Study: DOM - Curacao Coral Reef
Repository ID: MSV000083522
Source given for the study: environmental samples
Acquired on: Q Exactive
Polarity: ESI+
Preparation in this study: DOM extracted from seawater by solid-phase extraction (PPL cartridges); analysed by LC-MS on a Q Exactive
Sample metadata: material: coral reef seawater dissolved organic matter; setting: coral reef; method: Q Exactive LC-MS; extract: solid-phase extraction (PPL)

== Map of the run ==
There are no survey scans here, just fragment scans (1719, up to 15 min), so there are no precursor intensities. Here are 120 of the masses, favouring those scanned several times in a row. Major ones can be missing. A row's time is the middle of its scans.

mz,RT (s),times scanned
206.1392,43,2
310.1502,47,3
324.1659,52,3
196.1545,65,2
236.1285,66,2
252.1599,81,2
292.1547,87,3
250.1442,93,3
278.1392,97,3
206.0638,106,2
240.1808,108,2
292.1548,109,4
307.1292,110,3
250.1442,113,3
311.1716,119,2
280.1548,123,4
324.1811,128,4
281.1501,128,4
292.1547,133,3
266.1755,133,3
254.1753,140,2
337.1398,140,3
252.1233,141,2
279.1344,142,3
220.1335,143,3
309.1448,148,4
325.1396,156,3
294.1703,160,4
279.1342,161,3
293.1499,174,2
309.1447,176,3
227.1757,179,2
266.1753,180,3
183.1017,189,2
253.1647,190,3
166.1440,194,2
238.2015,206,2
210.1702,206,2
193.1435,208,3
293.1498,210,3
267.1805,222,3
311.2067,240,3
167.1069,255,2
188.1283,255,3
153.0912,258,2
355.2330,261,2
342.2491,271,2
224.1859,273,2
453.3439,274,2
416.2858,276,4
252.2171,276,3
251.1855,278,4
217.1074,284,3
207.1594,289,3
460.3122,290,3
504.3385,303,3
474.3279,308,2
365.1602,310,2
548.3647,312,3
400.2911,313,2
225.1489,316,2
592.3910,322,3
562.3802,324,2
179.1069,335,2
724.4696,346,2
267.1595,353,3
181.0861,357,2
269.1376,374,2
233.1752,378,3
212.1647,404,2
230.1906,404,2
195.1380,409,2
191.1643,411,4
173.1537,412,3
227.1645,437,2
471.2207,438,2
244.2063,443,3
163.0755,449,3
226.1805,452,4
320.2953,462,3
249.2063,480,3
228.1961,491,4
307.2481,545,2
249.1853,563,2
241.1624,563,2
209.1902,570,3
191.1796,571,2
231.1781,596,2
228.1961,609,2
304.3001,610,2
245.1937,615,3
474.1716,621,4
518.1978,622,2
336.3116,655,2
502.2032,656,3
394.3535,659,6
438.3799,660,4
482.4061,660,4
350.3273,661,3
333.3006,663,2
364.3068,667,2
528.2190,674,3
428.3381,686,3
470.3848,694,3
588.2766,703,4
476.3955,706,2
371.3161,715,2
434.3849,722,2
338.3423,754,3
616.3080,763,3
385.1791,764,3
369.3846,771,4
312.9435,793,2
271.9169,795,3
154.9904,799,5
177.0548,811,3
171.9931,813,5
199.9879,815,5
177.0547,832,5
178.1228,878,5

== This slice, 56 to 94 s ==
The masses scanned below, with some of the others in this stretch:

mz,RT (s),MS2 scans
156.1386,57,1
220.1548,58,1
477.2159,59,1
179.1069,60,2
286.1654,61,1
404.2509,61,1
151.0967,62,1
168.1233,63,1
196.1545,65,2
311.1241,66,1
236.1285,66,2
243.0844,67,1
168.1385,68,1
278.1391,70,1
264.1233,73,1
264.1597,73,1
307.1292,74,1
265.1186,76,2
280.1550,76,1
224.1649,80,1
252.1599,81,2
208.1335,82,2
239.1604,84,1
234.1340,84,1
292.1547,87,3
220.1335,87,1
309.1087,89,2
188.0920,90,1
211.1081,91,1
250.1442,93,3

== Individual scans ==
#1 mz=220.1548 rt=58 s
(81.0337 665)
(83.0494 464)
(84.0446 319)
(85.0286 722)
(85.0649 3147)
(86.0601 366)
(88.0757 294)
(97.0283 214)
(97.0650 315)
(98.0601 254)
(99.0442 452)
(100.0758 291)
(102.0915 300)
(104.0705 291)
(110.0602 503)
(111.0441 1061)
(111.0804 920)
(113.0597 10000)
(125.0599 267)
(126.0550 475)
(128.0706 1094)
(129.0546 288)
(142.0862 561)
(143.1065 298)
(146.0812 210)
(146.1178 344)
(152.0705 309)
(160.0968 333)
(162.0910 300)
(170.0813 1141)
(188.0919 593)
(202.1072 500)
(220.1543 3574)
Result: The ion is C10H22NO4+. (p = 0.97).
Fragment ions:
  220.1543 precursor
  113.0597 C6H9O2+
  111.0804 C7H11O+
  111.0441 C6H7O2+
  99.0442 C5H7O2+
  85.0649 C5H9O+
  85.0286 C4H5O2+
  83.0494 C5H7O+
  81.0337 C5H5O+

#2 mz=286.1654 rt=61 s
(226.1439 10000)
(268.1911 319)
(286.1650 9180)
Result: The ion is C14H24NO5+. (p = 0.99).
Fragment ions:
  286.1650 precursor
  226.1439 C12H20NO3+ (loss of C2H4O2)

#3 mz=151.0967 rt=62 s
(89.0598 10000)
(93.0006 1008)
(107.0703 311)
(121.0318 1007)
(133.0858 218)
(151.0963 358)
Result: Likely Triethylene glycol, OCCOCCOCCO (C6H14O4, [M+H]+). (p = 0.81). Likely class: Organooxygen compounds.
Chance of each structure for C6H14O4 [M+H]+:
  Triethylene glycol, OCCOCCOCCO: 0.81
  none of these: 0.19
Fragment ions:
  151.0963 precursor
  89.0598 C4H9O2+ from *CCOCCO

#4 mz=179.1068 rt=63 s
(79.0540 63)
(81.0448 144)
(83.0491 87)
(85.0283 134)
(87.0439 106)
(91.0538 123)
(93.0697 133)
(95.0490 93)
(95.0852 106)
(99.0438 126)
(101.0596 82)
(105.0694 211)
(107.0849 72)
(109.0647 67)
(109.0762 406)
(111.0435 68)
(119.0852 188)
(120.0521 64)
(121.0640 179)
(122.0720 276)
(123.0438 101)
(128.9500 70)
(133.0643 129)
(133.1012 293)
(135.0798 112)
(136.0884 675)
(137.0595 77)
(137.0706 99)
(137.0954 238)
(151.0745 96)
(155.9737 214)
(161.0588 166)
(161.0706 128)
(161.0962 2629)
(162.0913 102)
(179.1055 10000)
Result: Likely formula C11H14O2 ([M+H]+, ion C11H15O2+). (p = 0.89).
Fragment ions:
  179.1055 precursor
  161.0962 C11H13O+ (loss of H2O)
  137.0954 C9H13O+ (loss of C2H2O)
  136.0884 C9H12O+•
  135.0798 C9H11O+ (loss of C2H4O)
  133.1012 C10H13+ (loss of CH2O2)
  133.0643 C9H9O+ (loss of C2H6O)
  122.0720 C8H10O+•
  121.0640 C8H9O+ (loss of C3H6O)
  119.0852 C9H11+ (loss of C2H4O2)
  105.0694 C8H9+ (loss of C3H6O2)
  99.0438 C5H7O2+ (loss of C6H8)
  95.0852 C7H11+ (loss of C4H4O2)
  93.0697 C7H9+ (loss of C4H6O2)
  91.0538 C7H7+ (loss of C4H8O2)
  87.0439 C4H7O2+ (loss of C7H8)
  85.0283 C4H5O2+ (loss of C7H10)

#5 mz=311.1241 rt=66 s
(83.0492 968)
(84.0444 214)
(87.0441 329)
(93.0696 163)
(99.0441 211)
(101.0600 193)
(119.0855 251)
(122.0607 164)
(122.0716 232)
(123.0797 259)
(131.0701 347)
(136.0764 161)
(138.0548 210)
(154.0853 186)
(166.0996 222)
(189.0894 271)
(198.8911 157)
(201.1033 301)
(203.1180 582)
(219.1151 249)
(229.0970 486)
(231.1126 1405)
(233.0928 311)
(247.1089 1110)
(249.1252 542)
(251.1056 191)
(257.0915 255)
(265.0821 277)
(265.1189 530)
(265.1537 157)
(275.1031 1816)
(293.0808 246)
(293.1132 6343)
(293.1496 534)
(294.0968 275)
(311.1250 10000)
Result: Likely formula C14H18N2O6 ([M+H]+, ion C14H19N2O6+). (p = 0.90).
Chance of each structure for C14H18N2O6 [M+H]+:
  O=C(O)CCCNC1=CC(=O)C(NCCCC(=O)O)=CC1=O: 0.14
  O=C(O)CCCCNC=CC1=CC(C(=O)O)=NC(C(=O)O)C1 (in silico): 0.06
  none of these: 0.80
Fragment ions:
  311.1250 precursor
  294.0968 C14H16NO6+ (loss of NH3)
  293.1132 C14H17N2O5+ (loss of H2O)
  275.1031 C14H15N2O4+ (loss of 2 H2O)
  265.1189 C13H17N2O4+ (loss of CH2O2)
  265.0821 C12H13N2O5+ (loss of C2H6O)
  257.0915 C14H13N2O3+ (loss of 3 H2O)
  233.0928 C12H13N2O3+ (loss of C2H6O3)
  231.1126 C13H15N2O2+ (loss of CH4O4)
  229.0970 C13H13N2O2+
  203.1180 C12H15N2O+
  201.1033 C12H13N2O+
  131.0701 C6H11O3+
  123.0797 C8H11O+
  87.0441 C4H7O2+
  83.0492 C5H7O+

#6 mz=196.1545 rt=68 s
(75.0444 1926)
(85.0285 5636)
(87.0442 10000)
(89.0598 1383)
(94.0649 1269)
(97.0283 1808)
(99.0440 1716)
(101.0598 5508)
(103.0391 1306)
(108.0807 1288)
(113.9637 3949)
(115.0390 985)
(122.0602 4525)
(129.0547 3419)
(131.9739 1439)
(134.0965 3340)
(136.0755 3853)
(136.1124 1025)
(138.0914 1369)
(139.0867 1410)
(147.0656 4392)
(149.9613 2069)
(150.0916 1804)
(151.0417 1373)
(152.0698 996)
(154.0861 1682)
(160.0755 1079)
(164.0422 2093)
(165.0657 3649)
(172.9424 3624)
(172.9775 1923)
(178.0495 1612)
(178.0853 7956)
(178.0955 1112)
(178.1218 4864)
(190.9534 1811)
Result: Ion formula probably C8H22NO4+. The call may need more than this one scan.

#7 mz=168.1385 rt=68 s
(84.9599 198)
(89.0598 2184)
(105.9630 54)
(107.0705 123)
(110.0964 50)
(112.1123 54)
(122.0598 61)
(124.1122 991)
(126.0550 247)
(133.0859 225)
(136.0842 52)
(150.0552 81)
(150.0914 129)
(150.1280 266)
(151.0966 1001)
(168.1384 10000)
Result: Ion formula probably C10H18NO+.

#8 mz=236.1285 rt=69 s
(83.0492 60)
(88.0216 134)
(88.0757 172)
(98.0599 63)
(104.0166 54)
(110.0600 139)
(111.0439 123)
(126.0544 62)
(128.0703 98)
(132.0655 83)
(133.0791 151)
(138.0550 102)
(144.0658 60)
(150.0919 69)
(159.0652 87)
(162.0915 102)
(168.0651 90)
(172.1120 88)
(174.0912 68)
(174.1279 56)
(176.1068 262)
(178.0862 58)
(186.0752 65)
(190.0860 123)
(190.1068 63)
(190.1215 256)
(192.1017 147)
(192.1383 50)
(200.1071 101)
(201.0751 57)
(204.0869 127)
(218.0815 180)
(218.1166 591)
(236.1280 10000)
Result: The ion is C13H18NO3+. (p = 0.99).
Fragment ions:
  236.1280 precursor
  200.1071 C13H14NO+ (loss of 2 H2O)
  192.1383 C12H18NO+ (loss of CO2)
  192.1017 C11H14NO2+ (loss of C2H4O)
  190.0860 C11H12NO2+ (loss of C2H6O)
  178.0862 C10H12NO2+ (loss of C3H6O)
  176.1068 C11H14NO+ (loss of C2H4O2)
  174.1279 C12H16N+ (loss of CH2O3)
  174.0912 C11H12NO+ (loss of C2H6O2)
  172.1120 C12H14N+ (loss of CH2O2 + H2O)
  168.0651 C8H10NO3+ (loss of C5H8)
  162.0915 C10H12NO+ (loss of C3H6O2)
  150.0919 C9H12NO+ (loss of C4H6O2)
  144.0658 C6H10NO3+ (loss of C7H8)
  138.0550 C7H8NO2+ (loss of C6H10O)
  132.0655 C5H10NO3+
  128.0703 C6H10NO2+
  126.0544 C6H8NO2+
  111.0439 C6H7O2+
  110.0600 C6H8NO+
  98.0599 C5H8NO+
  88.0757 C4H10NO+
  83.0492 C5H7O+

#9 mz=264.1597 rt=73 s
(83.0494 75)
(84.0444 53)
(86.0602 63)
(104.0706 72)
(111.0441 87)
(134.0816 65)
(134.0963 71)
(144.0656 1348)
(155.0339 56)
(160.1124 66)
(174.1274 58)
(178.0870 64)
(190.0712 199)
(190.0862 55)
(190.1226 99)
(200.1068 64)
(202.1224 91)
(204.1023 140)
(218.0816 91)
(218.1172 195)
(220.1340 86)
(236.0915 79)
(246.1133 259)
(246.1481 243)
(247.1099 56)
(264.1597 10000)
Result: The ion is C15H22NO3+. (p = 0.94).
Fragment ions:
  264.1597 precursor
  246.1481 C15H20NO2+ (loss of H2O)
  220.1340 C13H18NO2+ (loss of C2H4O)
  218.1172 C13H16NO2+ (loss of C2H6O)
  204.1023 C12H14NO2+ (loss of C3H8O)
  202.1224 C13H16NO+ (loss of C2H6O2)
  200.1068 C13H14NO+
  190.1226 C12H16NO+ (loss of C3H6O2)
  190.0862 C11H12NO2+ (loss of C4H10O)
  178.0870 C10H12NO2+ (loss of C5H10O)
  174.1274 C12H16N+ (loss of C3H6O3)
  160.1124 C11H14N+
  144.0656 C6H10NO3+
  134.0963 C9H12N+
  134.0816 C5H12NO3+
  111.0441 C6H7O2+
  104.0706 C4H10NO2+
  86.0602 C4H8NO+
  83.0494 C5H7O+

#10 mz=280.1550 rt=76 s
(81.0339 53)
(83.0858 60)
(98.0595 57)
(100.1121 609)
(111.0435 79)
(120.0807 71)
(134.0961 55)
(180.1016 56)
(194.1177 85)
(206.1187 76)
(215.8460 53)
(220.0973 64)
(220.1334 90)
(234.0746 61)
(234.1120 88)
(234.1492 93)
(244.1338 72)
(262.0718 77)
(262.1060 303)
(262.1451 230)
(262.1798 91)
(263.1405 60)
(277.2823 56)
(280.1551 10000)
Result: The ion is C15H22NO4+. (p = 0.99).
Fragment ions:
  280.1551 precursor
  244.1338 C15H18NO2+ (loss of 2 H2O)
  234.1492 C14H20NO2+ (loss of CH2O2)
  234.1120 C13H16NO3+ (loss of C2H6O)
  220.1334 C13H18NO2+ (loss of C2H4O2)
  220.0973 C12H14NO3+ (loss of C3H8O)
  194.1177 C11H16NO2+ (loss of C4H6O2)
  180.1016 C10H14NO2+
  134.0961 C9H12N+
  120.0807 C8H10N+
  111.0435 C6H7O2+
  100.1121 C6H14N+
  98.0595 C5H8NO+
  83.0858 C6H11+
  81.0339 C5H5O+

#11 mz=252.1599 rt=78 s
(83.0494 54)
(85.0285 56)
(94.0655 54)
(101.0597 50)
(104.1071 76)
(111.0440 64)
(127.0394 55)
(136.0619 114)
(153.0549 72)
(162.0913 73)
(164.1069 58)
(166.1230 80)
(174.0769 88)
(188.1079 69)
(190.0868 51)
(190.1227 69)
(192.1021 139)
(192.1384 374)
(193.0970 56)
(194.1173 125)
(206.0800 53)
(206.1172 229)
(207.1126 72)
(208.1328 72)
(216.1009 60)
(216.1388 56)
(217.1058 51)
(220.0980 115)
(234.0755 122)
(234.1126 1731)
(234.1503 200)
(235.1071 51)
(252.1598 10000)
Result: Ion formula probably C14H22NO3+.

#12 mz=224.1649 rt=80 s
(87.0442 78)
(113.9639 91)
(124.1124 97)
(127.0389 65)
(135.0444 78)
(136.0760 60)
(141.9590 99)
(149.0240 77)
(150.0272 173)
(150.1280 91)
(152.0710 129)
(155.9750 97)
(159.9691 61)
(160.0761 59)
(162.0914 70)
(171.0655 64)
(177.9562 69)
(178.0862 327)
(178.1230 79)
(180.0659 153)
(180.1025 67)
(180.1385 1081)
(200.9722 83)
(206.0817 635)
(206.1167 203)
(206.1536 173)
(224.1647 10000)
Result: Likely formula C13H21NO2 ([M+H]+, ion C13H22NO2+).

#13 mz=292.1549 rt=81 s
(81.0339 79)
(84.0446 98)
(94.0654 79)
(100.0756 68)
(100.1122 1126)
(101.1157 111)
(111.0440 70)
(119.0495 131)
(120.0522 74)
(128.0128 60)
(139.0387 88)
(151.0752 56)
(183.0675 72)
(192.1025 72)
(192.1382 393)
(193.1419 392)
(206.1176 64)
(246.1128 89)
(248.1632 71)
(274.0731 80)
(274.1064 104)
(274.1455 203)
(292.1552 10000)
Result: Likely formula C16H21NO4 ([M+H]+, ion C16H22NO4+). (p = 0.72).
Chance of each structure for C16H21NO4 [M+H]+:
  CCN(CC)CCOC(=O)c1c(C)oc2ccc(O)cc12: 0.12
  7-[2-(diethylamino)ethoxy]-6-methoxychromen-2-one, CCN(CC)CCOc1cc2oc(=O)ccc2cc1OC: 0.03
  none of these: 0.85
Fragment ions:
  292.1552 precursor
  246.1128 C14H16NO3+ (loss of C2H6O)
  206.1176 C12H16NO2+ (loss of C4H6O2)
  192.1382 C12H18NO+
  192.1025 C11H14NO2+
  151.0752 C9H11O2+
  139.0387 C7H7O3+
  119.0495 C8H7O+
  111.0440 C6H7O2+
  100.1122 C6H14N+
  100.0756 C5H10NO+
  94.0654 C6H8N+
  84.0446 C4H6NO+
  81.0339 C5H5O+

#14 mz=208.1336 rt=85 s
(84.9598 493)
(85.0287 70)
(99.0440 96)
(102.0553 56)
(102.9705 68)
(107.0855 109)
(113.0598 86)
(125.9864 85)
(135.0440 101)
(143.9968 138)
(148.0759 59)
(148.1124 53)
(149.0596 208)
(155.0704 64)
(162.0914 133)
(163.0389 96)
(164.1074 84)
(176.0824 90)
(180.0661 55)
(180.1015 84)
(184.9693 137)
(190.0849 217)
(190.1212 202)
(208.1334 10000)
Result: Ion formula probably C12H18NO2+. A better scan would help confirm this.

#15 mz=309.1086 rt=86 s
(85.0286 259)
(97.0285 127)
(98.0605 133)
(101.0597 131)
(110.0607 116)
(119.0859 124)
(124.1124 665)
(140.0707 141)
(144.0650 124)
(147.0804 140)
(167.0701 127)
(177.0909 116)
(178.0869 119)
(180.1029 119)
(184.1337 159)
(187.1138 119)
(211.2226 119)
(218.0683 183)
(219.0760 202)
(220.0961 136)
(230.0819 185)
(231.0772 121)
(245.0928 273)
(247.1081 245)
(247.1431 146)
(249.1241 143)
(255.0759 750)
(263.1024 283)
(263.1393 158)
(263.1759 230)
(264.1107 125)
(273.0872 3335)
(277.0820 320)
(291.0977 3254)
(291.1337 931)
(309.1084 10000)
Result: Likely formula C14H16N2O6 ([M+H]+, ion C14H17N2O6+). (p = 0.85).
Fragment ions:
  309.1084 precursor
  291.0977 C14H15N2O5+ (loss of H2O)
  277.0820 C13H13N2O5+ (loss of CH4O)
  273.0872 C14H13N2O4+ (loss of 2 H2O)
  263.1024 C13H15N2O4+ (loss of CH2O2)
  255.0759 C14H11N2O3+ (loss of 3 H2O)
  247.1081 C13H15N2O3+ (loss of CH2O3)
  245.0928 C13H13N2O3+ (loss of CH2O2 + H2O)
  230.0819 C13H12NO3+ (loss of CH5NO3)
  220.0961 C12H14NO3+ (loss of C2H3NO3)
  219.0760 C11H11N2O3+ (loss of C3H6O3)
  147.0804 C10H11O+
  140.0707 C7H10NO2+
  124.1124 C8H14N+
  85.0286 C4H5O2+

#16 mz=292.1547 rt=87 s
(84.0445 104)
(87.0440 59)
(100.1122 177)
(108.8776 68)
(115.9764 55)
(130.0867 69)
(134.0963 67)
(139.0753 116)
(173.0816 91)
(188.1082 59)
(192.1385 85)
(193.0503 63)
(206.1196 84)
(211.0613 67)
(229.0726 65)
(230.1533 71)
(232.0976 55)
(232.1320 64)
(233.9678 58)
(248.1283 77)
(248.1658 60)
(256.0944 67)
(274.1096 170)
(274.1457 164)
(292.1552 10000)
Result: Ion formula probably C16H22NO4+. (p = 0.85).
Fragment ions:
  292.1552 precursor
  248.1283 C14H18NO3+ (loss of C2H4O)
  232.0976 C13H14NO3+ (loss of C3H8O)
  230.1533 C15H20NO+ (loss of CH2O3)
  193.0503 C10H9O4+ (loss of C6H13N)
  192.1385 C12H18NO+
  173.0816 C8H13O4+
  139.0753 C8H11O2+
  134.0963 C9H12N+
  130.0867 C6H12NO2+
  100.1122 C6H14N+
  87.0440 C4H7O2+
  84.0445 C4H6NO+

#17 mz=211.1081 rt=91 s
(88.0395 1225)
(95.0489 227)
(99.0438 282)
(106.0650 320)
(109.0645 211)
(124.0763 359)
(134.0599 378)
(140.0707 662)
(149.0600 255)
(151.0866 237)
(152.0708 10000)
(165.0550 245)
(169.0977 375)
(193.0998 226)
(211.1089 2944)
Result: Likely formula C10H14N2O3 ([M+H]+, ion C10H15N2O3+). (p = 0.85).
Fragment ions:
  211.1089 precursor
  152.0708 C8H10NO2+ (loss of C2H5NO)
  140.0707 C7H10NO2+ (loss of C3H5NO)
  88.0395 C3H6NO2+

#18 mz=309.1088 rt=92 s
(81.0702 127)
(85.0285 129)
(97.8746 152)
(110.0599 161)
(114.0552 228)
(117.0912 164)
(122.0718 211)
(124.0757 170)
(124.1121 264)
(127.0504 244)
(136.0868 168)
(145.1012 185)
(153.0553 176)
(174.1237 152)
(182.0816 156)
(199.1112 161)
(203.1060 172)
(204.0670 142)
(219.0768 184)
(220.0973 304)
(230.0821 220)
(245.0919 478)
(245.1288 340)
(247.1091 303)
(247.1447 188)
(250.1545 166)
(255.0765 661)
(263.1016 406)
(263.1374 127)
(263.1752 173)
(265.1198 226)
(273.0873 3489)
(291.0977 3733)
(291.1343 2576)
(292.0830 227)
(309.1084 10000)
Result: Likely formula C14H16N2O6 ([M+H]+, ion C14H17N2O6+). (p = 0.86).
Fragment ions:
  309.1084 precursor
  291.0977 C14H15N2O5+ (loss of H2O)
  273.0873 C14H13N2O4+ (loss of 2 H2O)
  255.0765 C14H11N2O3+ (loss of 3 H2O)
  245.0919 C13H13N2O3+ (loss of CH2O2 + H2O)
  230.0821 C13H12NO3+ (loss of CH5NO3)
  220.0973 C12H14NO3+ (loss of C2H3NO3)
  219.0768 C11H11N2O3+ (loss of C3H6O3)
  203.1060 C13H15O2+
  182.0816 C9H12NO3+
  153.0553 C8H9O3+
  145.1012 C11H13+
  127.0504 C5H7N2O2+
  124.1121 C8H14N+
  124.0757 C7H10NO+
  117.0912 C6H13O2+
  114.0552 C5H8NO2+
  110.0599 C6H8NO+

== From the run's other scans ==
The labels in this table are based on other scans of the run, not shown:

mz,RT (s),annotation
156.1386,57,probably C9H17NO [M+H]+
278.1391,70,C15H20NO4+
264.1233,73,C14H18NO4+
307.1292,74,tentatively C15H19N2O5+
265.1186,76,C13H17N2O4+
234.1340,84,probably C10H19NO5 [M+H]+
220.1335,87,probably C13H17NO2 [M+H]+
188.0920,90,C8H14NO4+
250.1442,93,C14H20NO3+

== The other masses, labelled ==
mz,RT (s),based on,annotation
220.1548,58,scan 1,C10H22NO4+
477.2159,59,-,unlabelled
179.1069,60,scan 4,probably C11H14O2 [M+H]+
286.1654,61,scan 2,C14H24NO5+
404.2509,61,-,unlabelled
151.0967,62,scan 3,"likely Triethylene glycol, C6H14O4 [M+H]+, usually a lab contaminant"
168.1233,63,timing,"probably [M+NH4]+ of the molecule that gives 151.0967 (likely Triethylene glycol), usually a lab contaminant"
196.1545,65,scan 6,tentatively C8H22NO4+
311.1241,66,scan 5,probably C14H18N2O6 [M+H]+
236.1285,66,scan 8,C13H18NO3+
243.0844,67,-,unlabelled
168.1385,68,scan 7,tentatively C10H18NO+
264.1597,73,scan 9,C15H22NO3+
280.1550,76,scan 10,C15H22NO4+
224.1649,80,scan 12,probably C13H21NO2 [M+H]+
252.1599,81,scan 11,tentatively C14H22NO3+
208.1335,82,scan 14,tentatively C12H18NO2+
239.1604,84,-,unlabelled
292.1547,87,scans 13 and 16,probably C16H21NO4 [M+H]+
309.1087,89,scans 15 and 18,probably C14H16N2O6 [M+H]+
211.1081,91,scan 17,probably C10H14N2O3 [M+H]+

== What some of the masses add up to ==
- At 62 s, 2 masses probably come from one molecule, likely Triethylene glycol (C6H14O4), usually a lab contaminant: 151.0967 [M+H]+ and 168.1233 [M+NH4]+.